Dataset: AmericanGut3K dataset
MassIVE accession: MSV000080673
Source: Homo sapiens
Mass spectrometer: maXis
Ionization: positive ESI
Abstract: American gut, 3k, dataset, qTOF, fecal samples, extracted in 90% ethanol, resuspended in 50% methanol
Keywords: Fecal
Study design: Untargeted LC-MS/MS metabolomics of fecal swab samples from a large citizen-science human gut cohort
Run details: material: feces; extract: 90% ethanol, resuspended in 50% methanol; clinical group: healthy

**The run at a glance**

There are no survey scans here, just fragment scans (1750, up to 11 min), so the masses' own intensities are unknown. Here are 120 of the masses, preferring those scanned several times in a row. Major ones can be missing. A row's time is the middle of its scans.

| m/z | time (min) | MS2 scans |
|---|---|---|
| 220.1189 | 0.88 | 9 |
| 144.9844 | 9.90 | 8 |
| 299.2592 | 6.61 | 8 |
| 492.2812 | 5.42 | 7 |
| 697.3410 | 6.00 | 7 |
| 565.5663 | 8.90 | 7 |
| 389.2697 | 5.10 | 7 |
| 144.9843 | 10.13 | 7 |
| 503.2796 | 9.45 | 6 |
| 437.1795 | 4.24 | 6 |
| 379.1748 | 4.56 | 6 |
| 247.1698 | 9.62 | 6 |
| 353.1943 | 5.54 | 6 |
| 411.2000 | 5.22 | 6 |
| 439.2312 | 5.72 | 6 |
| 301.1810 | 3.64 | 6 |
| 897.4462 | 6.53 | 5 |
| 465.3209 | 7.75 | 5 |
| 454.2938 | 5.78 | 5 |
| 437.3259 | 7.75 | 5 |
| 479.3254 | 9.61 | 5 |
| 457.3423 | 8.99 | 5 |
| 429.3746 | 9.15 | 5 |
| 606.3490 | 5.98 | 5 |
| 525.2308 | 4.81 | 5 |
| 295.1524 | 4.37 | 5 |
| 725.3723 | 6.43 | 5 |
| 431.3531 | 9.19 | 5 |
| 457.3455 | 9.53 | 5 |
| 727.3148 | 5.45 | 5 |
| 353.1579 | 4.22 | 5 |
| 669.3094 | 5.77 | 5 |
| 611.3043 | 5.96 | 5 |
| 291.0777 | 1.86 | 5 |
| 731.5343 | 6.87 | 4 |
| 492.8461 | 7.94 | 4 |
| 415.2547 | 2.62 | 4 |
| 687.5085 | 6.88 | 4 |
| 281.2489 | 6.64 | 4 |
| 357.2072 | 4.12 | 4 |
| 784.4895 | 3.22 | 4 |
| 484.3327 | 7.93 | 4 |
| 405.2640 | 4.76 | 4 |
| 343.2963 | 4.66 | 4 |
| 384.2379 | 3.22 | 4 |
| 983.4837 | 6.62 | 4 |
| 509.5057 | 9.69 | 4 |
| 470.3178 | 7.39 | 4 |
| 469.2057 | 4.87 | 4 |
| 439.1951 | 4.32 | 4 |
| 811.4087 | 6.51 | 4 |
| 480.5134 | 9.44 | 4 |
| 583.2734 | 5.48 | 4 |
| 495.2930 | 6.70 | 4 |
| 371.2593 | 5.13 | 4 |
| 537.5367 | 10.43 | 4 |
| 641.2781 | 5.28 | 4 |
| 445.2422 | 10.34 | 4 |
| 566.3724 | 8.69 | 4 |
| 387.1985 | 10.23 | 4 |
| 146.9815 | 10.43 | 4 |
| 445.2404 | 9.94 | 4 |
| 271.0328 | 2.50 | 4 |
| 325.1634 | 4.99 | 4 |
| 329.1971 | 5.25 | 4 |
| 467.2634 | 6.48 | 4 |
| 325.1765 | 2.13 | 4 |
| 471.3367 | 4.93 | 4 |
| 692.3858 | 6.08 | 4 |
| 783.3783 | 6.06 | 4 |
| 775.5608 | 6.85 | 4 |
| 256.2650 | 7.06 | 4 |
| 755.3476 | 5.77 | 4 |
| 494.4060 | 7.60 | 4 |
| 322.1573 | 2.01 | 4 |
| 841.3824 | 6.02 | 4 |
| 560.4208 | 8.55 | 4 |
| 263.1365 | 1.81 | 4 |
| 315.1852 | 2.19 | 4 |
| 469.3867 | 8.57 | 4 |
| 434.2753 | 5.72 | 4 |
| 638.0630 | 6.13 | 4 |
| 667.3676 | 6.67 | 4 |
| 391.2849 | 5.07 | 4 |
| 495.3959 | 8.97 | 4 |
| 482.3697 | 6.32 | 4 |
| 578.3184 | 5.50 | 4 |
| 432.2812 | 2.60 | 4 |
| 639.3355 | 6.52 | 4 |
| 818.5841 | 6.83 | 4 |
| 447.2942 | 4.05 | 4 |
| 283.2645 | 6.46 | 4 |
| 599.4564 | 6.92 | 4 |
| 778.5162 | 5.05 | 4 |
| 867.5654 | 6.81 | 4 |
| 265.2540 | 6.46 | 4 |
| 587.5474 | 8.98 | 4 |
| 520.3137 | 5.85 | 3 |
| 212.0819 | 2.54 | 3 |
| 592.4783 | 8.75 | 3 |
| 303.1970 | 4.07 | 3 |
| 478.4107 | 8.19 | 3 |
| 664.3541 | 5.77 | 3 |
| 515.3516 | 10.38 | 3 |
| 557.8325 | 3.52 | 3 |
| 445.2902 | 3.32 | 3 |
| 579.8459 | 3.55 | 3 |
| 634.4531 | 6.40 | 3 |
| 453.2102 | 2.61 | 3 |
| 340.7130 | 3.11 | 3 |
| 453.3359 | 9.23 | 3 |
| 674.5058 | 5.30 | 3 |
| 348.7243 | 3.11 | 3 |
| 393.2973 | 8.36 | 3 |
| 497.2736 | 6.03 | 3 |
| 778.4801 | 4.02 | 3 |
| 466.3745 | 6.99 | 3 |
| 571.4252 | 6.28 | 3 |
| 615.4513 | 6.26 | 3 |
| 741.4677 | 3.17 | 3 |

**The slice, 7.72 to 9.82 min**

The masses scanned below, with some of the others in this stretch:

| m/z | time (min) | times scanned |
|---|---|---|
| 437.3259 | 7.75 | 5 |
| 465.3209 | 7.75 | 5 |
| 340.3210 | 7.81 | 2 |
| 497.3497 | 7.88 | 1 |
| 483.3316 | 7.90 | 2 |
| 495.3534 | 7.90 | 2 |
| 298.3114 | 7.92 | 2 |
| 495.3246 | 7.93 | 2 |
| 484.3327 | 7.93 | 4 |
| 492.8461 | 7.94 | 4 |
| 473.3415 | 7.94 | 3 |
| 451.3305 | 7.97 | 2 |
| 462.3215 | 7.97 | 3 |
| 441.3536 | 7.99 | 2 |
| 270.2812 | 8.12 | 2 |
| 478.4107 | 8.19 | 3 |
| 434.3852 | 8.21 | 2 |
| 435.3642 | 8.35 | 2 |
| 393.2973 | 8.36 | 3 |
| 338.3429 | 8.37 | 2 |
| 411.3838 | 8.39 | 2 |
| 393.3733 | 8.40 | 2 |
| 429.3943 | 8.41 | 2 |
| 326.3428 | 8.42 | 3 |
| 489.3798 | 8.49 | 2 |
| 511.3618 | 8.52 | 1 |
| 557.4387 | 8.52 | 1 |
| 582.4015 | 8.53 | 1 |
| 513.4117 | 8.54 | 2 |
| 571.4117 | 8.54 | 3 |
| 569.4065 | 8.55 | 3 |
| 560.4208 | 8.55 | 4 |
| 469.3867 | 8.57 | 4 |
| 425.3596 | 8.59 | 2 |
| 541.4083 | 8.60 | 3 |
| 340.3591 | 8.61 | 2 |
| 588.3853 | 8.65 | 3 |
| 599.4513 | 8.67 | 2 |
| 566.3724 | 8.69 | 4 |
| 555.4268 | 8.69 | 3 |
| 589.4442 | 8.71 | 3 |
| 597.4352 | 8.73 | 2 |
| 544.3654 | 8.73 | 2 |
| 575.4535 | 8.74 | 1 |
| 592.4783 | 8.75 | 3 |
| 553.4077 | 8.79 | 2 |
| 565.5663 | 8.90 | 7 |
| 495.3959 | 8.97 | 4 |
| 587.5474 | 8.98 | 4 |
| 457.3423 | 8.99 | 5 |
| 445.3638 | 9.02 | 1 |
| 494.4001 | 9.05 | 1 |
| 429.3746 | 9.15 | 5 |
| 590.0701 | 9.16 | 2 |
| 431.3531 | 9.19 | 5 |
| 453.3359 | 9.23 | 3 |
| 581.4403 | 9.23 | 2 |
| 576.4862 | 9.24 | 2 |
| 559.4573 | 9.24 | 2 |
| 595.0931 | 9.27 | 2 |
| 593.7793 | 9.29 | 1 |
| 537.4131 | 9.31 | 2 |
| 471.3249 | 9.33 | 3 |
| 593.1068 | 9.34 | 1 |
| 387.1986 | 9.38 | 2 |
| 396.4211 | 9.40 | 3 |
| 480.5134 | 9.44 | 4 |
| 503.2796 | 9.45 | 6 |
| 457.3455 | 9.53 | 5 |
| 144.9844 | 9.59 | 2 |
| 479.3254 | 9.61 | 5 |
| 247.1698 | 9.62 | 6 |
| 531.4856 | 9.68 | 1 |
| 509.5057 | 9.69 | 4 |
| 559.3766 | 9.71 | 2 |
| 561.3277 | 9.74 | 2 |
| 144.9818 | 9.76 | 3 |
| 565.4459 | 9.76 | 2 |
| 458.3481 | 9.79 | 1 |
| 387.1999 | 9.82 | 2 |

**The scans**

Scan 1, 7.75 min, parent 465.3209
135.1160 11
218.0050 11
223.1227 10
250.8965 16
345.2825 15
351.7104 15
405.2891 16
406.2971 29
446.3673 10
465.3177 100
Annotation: Ion formula probably C25H46NaO6+. This scan alone may not settle the call.

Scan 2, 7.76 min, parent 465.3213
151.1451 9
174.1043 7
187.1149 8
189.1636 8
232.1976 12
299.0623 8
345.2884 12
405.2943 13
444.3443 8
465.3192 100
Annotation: Ion formula probably C25H46NaO6+. This scan alone may not settle the call.

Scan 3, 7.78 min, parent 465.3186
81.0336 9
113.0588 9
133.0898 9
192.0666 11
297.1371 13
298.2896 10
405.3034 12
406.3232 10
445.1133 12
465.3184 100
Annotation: Ion formula probably C27H45O6+. This scan alone may not settle the call.

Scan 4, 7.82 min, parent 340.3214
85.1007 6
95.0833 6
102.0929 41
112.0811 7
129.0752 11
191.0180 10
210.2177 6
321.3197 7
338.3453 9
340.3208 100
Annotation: Ion formula probably C21H42NO2+.

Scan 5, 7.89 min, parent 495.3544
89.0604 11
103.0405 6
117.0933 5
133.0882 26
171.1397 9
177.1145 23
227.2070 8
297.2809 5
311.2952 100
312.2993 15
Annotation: Ion formula probably C24H52N2O6P+. This scan alone may not settle the call.
Annotated peaks: 311.2952: C20H39O2+

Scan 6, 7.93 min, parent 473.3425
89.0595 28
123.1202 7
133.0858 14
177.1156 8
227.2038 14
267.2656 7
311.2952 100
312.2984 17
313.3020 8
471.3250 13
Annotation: Fragments with one fitting formula: 89.0595 C4H9O2+. Commonly read as 89.0595 (polyethylene glycol unit), though other structures fit. Formula: undetermined. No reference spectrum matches.

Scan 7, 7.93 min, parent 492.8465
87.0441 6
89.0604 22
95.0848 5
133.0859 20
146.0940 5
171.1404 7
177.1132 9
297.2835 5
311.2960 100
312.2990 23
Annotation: Fragments with one fitting formula: 89.0604 C4H9O2+, 87.0441 C4H7O2+. Commonly read as 89.0604 (polyethylene glycol unit), though other structures fit. Formula: undetermined. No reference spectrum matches.

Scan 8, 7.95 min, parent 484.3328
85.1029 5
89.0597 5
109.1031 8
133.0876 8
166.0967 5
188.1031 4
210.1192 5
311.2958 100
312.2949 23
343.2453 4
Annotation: Fragments with one fitting formula: 166.0967 C8H12N3O+, 89.0597 C4H9O2+. Formula: undetermined. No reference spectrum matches.

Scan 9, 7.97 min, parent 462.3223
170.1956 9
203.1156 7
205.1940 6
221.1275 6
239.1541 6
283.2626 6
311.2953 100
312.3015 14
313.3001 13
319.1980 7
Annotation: Ion formula probably C27H44NO5+.
Ranked candidates for C27H40O5 [M+NH4]+: 0.14 CC1COC2(OC3CC4C5CCC6CC(O)CCC6(C)C5CC(=O)C4(C)C3C2C)C(=O)C1; 0.04 CC1CCC2(OC1)OC1CC3C4CCC5CC(O)CCC5(C)C4C(=O)C(=O)C3(C)C1C2C; 0.03 Nummularogenin, CC1CCC2(OC1)OC1CC3C4CCC5CC(O)C(=O)CC5(C)C4CC(=O)C3(C)C1C2C; 0.79 none of these
Annotated peaks: 311.2953: C20H39O2+; 283.2626: C18H35O2+; 205.1940: C15H25+

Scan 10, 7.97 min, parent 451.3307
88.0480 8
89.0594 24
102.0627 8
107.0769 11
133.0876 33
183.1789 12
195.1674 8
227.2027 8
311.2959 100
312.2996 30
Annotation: Fragments with one fitting formula: 89.0594 C4H9O2+. Commonly read as 89.0594 (polyethylene glycol unit), though other structures fit. Formula: undetermined. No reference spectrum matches.

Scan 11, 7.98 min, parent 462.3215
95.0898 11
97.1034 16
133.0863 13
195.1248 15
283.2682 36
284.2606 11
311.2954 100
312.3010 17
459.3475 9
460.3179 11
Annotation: C27H44NO5+; most likely C27H40O5 as [M+NH4]+. No structure assigned.
Ranked candidates for C27H40O5 [M+NH4]+: 0.15 CC1COC2(OC3CC4C5CCC6CC(O)CCC6(C)C5CC(=O)C4(C)C3C2C)C(=O)C1; 0.12 CC1CCC2(OC1)OC1CC3C4CCC5CC(O)CCC5(C)C4C(=O)C(=O)C3(C)C1C2C; 0.07 Nummularogenin, CC1CCC2(OC1)OC1CC3C4CCC5CC(O)C(=O)CC5(C)C4CC(=O)C3(C)C1C2C; 0.05 CC1COC2(OC3CC4C5CC(=O)C6CC(O)CCC6(C)C5CCC4(C)C3C2C)C(=O)C1; 0.61 none of these
Annotated peaks: 311.2954: C20H39O2+; 195.1248: C11H17NO2+•

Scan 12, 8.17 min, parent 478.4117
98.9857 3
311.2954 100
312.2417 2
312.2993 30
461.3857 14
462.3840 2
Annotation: Ion formula C26H56NO6+; adduct and structure open. Much of the strong signal is not assigned to this ion.

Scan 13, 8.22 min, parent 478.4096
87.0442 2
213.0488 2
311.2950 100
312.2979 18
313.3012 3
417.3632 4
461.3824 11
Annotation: Ion formula C26H56NO6+; adduct and structure open. Much of the strong signal is not assigned to this ion.

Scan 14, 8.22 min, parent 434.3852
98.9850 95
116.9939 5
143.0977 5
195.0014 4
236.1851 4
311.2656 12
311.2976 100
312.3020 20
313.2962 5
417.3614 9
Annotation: C24H52NO5+; most likely C24H48O5 as [M+NH4]+. No structure assigned. Much of the strong signal is not assigned to this ion.

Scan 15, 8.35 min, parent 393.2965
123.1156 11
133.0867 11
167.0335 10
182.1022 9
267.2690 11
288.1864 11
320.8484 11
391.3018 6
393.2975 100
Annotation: Ion formula probably C22H42NaO4+. This scan alone may not settle the call.

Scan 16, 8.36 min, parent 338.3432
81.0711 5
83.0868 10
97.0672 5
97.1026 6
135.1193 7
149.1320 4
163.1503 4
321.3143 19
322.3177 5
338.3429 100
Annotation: Ion formula C22H44NO+; adduct and structure open. This scan alone may not settle the call.

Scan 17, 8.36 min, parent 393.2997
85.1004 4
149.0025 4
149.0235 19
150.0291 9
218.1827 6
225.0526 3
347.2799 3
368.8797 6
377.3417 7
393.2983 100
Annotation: Ion formula probably C24H41O4+.

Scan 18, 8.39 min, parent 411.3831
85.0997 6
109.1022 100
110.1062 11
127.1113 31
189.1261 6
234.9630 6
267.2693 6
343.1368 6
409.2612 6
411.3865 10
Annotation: Ion formula C26H51O3+; adduct and structure open. This scan alone may not settle the call.

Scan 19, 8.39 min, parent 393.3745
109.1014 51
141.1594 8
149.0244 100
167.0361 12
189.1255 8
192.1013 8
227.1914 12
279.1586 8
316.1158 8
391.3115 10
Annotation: Ion formula probably C26H49O2+. This scan alone may not settle the call.

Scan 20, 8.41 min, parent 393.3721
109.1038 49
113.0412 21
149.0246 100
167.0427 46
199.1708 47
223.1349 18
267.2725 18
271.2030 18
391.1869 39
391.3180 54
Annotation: Ion formula probably C26H49O2+. This scan alone may not settle the call.

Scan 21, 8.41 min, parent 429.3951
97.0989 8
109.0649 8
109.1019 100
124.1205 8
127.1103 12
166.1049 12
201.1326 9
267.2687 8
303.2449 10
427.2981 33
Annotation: Ion formula probably C26H53O4+.
Annotated peaks: 267.2687: C18H35O+; 109.1019: C8H13+; 109.0649: C7H9O+

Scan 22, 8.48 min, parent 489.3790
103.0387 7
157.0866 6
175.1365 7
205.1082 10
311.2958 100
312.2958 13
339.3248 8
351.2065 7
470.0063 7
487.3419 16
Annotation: Ion formula probably C27H53O7+.
Ranked candidates for C27H52O7 [M+H]+: 0.10 CCCCCCCCCCCCCCCCCC(=O)OCCOCCOCCOCC(=O)OC; 0.05 CCCCCCCCCCCCCCCCCC(=O)OCCOCCOCCOCCC(=O)O; 0.85 none of these
Annotated peaks: 339.3248: C22H43O2+; 311.2958: C20H39O2+; 103.0387: C4H7O3+

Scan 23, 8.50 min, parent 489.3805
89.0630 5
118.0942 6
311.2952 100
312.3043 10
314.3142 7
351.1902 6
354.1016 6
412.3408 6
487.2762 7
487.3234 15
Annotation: Ion formula C27H53O7+; adduct and structure open. This scan alone may not settle the call.
Annotated peaks: 311.2952: C20H39O2+

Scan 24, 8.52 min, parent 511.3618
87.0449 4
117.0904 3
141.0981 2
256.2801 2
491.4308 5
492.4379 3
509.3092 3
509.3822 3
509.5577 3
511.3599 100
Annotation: Ion formula probably C27H52NaO7+. This ion alone may not settle the call.

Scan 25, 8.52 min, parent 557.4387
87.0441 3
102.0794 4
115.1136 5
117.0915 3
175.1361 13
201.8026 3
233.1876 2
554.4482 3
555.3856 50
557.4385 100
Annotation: Ion formula probably C30H62NaO7+. This ion alone may not settle the call.

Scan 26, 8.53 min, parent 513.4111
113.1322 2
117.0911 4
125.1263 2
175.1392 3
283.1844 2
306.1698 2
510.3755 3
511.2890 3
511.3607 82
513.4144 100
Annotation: Ion formula probably C28H58NaO6+. This ion alone may not settle the call.

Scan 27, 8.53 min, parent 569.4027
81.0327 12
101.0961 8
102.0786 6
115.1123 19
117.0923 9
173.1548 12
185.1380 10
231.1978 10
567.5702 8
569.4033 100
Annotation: Ion formula probably C30H58NaO8+. This scan alone may not settle the call.

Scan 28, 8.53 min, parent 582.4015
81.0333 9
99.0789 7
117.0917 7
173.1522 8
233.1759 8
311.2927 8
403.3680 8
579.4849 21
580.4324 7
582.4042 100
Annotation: Fragments with one fitting formula: 117.0917 C6H13O2+. Formula: undetermined. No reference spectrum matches.

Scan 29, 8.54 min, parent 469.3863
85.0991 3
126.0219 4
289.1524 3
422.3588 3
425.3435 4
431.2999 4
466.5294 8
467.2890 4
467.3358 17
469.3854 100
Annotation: Ion formula probably C26H54NaO5+. This ion alone may not settle the call.

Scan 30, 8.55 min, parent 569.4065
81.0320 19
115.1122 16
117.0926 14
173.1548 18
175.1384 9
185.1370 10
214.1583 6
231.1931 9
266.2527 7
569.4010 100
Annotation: Fragments with one fitting formula: 115.1122 C7H15O+. Formula: undetermined. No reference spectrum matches.

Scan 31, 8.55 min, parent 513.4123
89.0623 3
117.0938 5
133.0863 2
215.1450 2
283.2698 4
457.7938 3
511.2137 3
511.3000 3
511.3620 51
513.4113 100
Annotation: Ion formula probably C28H58NaO6+. This ion alone may not settle the call.

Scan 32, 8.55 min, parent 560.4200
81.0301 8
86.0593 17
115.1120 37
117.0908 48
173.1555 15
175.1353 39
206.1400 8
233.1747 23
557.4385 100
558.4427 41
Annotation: Fragments with one fitting formula: 115.1120 C7H15O+, 86.0593 C4H8NO+. Formula: undetermined. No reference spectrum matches.

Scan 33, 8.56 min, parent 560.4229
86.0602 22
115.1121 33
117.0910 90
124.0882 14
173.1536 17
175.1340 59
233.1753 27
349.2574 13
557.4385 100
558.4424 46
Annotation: Fragments with one fitting formula: 173.1536 C10H21O2+, 117.0910 C6H13O2+, 115.1121 C7H15O+, 86.0602 C4H8NO+. Formula: undetermined. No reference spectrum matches.

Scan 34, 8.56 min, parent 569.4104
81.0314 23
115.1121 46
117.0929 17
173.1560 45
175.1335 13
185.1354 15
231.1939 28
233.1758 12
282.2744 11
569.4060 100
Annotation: Fragments with one fitting formula: 115.1121 C7H15O+. Formula: undetermined. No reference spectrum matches.

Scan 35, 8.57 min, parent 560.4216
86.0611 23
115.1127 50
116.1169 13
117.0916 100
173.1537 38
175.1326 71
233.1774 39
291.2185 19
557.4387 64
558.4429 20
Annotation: Fragments with one fitting formula: 173.1537 C10H21O2+, 117.0916 C6H13O2+. Formula: undetermined. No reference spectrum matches.

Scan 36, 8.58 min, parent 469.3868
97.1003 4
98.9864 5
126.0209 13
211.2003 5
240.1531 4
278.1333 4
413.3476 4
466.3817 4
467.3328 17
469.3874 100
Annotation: Ion formula probably C26H54NaO5+. This ion alone may not settle the call.

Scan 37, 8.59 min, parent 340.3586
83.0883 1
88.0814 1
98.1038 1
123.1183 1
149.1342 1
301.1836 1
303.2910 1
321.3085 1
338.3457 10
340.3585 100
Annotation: Ion formula C22H46NO+; adduct and structure open. This scan alone may not settle the call.

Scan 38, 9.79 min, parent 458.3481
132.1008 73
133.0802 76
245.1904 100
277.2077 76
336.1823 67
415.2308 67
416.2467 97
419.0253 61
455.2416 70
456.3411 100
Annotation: Ion formula probably C28H45N2O3+. The selected precursor is its M+1 isotope peak.

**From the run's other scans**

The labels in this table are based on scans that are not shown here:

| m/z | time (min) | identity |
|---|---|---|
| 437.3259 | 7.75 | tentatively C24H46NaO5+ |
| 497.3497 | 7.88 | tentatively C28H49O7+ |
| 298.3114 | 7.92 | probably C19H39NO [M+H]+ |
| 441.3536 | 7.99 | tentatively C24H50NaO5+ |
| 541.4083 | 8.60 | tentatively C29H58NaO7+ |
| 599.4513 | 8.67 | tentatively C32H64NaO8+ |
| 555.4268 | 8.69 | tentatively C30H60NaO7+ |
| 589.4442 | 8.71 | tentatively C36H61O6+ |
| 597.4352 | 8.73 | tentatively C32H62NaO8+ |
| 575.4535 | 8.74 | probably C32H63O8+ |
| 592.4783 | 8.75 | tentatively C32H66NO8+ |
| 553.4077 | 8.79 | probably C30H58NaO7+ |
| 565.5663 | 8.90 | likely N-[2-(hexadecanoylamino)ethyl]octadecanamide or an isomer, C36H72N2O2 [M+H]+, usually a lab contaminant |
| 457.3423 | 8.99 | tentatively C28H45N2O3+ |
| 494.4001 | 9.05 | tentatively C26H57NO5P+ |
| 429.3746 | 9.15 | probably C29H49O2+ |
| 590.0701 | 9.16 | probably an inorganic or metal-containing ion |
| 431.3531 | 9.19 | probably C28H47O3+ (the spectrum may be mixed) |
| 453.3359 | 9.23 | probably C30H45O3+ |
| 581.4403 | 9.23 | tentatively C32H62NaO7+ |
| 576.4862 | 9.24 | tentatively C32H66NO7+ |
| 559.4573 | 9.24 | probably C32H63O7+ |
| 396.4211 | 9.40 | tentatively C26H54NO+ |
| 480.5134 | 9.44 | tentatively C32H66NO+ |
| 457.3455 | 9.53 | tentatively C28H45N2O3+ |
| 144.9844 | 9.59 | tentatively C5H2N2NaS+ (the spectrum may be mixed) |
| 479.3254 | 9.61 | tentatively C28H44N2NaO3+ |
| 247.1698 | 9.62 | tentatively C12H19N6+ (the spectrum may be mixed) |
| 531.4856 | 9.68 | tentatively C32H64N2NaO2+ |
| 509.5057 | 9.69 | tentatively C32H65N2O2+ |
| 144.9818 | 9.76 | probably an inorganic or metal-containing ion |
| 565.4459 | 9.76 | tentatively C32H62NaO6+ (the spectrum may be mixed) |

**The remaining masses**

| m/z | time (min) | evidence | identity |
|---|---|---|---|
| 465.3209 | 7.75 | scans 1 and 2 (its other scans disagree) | tentatively C25H46NaO6+ |
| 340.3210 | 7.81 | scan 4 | tentatively C21H42NO2+ |
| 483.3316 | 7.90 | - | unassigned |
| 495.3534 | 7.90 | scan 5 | tentatively C24H52N2O6P+ |
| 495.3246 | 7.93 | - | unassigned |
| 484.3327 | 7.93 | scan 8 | unassigned |
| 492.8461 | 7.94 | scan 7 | unassigned |
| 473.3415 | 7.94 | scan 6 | unassigned |
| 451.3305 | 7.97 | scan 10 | unassigned |
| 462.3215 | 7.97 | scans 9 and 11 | probably C27H40O5 [M+NH4]+ |
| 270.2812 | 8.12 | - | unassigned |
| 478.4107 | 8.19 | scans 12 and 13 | probably C26H56NO6+ (the spectrum may be mixed) |
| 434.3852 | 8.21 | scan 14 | probably C24H48O5 [M+NH4]+ (the spectrum may be mixed) |
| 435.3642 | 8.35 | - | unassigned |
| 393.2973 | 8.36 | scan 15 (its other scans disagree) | tentatively C22H42NaO4+ |
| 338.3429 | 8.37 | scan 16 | probably C22H44NO+ |
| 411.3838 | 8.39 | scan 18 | probably C26H51O3+ |
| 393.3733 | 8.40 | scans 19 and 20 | tentatively C26H49O2+ |
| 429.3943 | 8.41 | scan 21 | tentatively C26H53O4+ |
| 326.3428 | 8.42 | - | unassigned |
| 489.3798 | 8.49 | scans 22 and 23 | tentatively C27H53O7+ |
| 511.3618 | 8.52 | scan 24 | tentatively C27H52NaO7+ |
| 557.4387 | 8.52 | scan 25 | tentatively C30H62NaO7+ |
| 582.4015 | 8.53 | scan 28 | unassigned |
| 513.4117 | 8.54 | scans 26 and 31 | tentatively C28H58NaO6+ |
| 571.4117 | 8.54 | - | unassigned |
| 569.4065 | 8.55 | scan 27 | tentatively C30H58NaO8+ |
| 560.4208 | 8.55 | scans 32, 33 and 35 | unassigned |
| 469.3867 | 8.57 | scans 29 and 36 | tentatively C26H54NaO5+ |
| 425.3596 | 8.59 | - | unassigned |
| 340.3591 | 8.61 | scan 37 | probably C22H46NO+ |
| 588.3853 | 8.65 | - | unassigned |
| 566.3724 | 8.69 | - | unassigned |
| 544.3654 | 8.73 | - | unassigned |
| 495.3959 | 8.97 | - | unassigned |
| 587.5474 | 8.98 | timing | probably [M+Na]+ of the molecule that gives 565.5663 (likely N-[2-(hexadecanoylamino)ethyl]octadecanamide or an isomer), usually a lab contaminant |
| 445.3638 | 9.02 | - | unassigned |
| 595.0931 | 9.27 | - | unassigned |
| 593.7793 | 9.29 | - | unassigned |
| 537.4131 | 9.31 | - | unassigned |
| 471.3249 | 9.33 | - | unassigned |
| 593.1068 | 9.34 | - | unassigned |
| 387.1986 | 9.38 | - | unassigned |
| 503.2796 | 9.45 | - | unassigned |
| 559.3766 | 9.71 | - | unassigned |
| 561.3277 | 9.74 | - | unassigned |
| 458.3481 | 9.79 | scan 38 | perhaps an isotope peak of C28H45N2O3+ |
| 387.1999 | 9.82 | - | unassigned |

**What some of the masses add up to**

- At 8.90 min, 2 masses probably come from one molecule, likely N-[2-(hexadecanoylamino)ethyl]octadecanamide or an isomer (C36H72N2O2), usually a lab contaminant: 565.5663 [M+H]+ and 587.5474 [M+Na]+.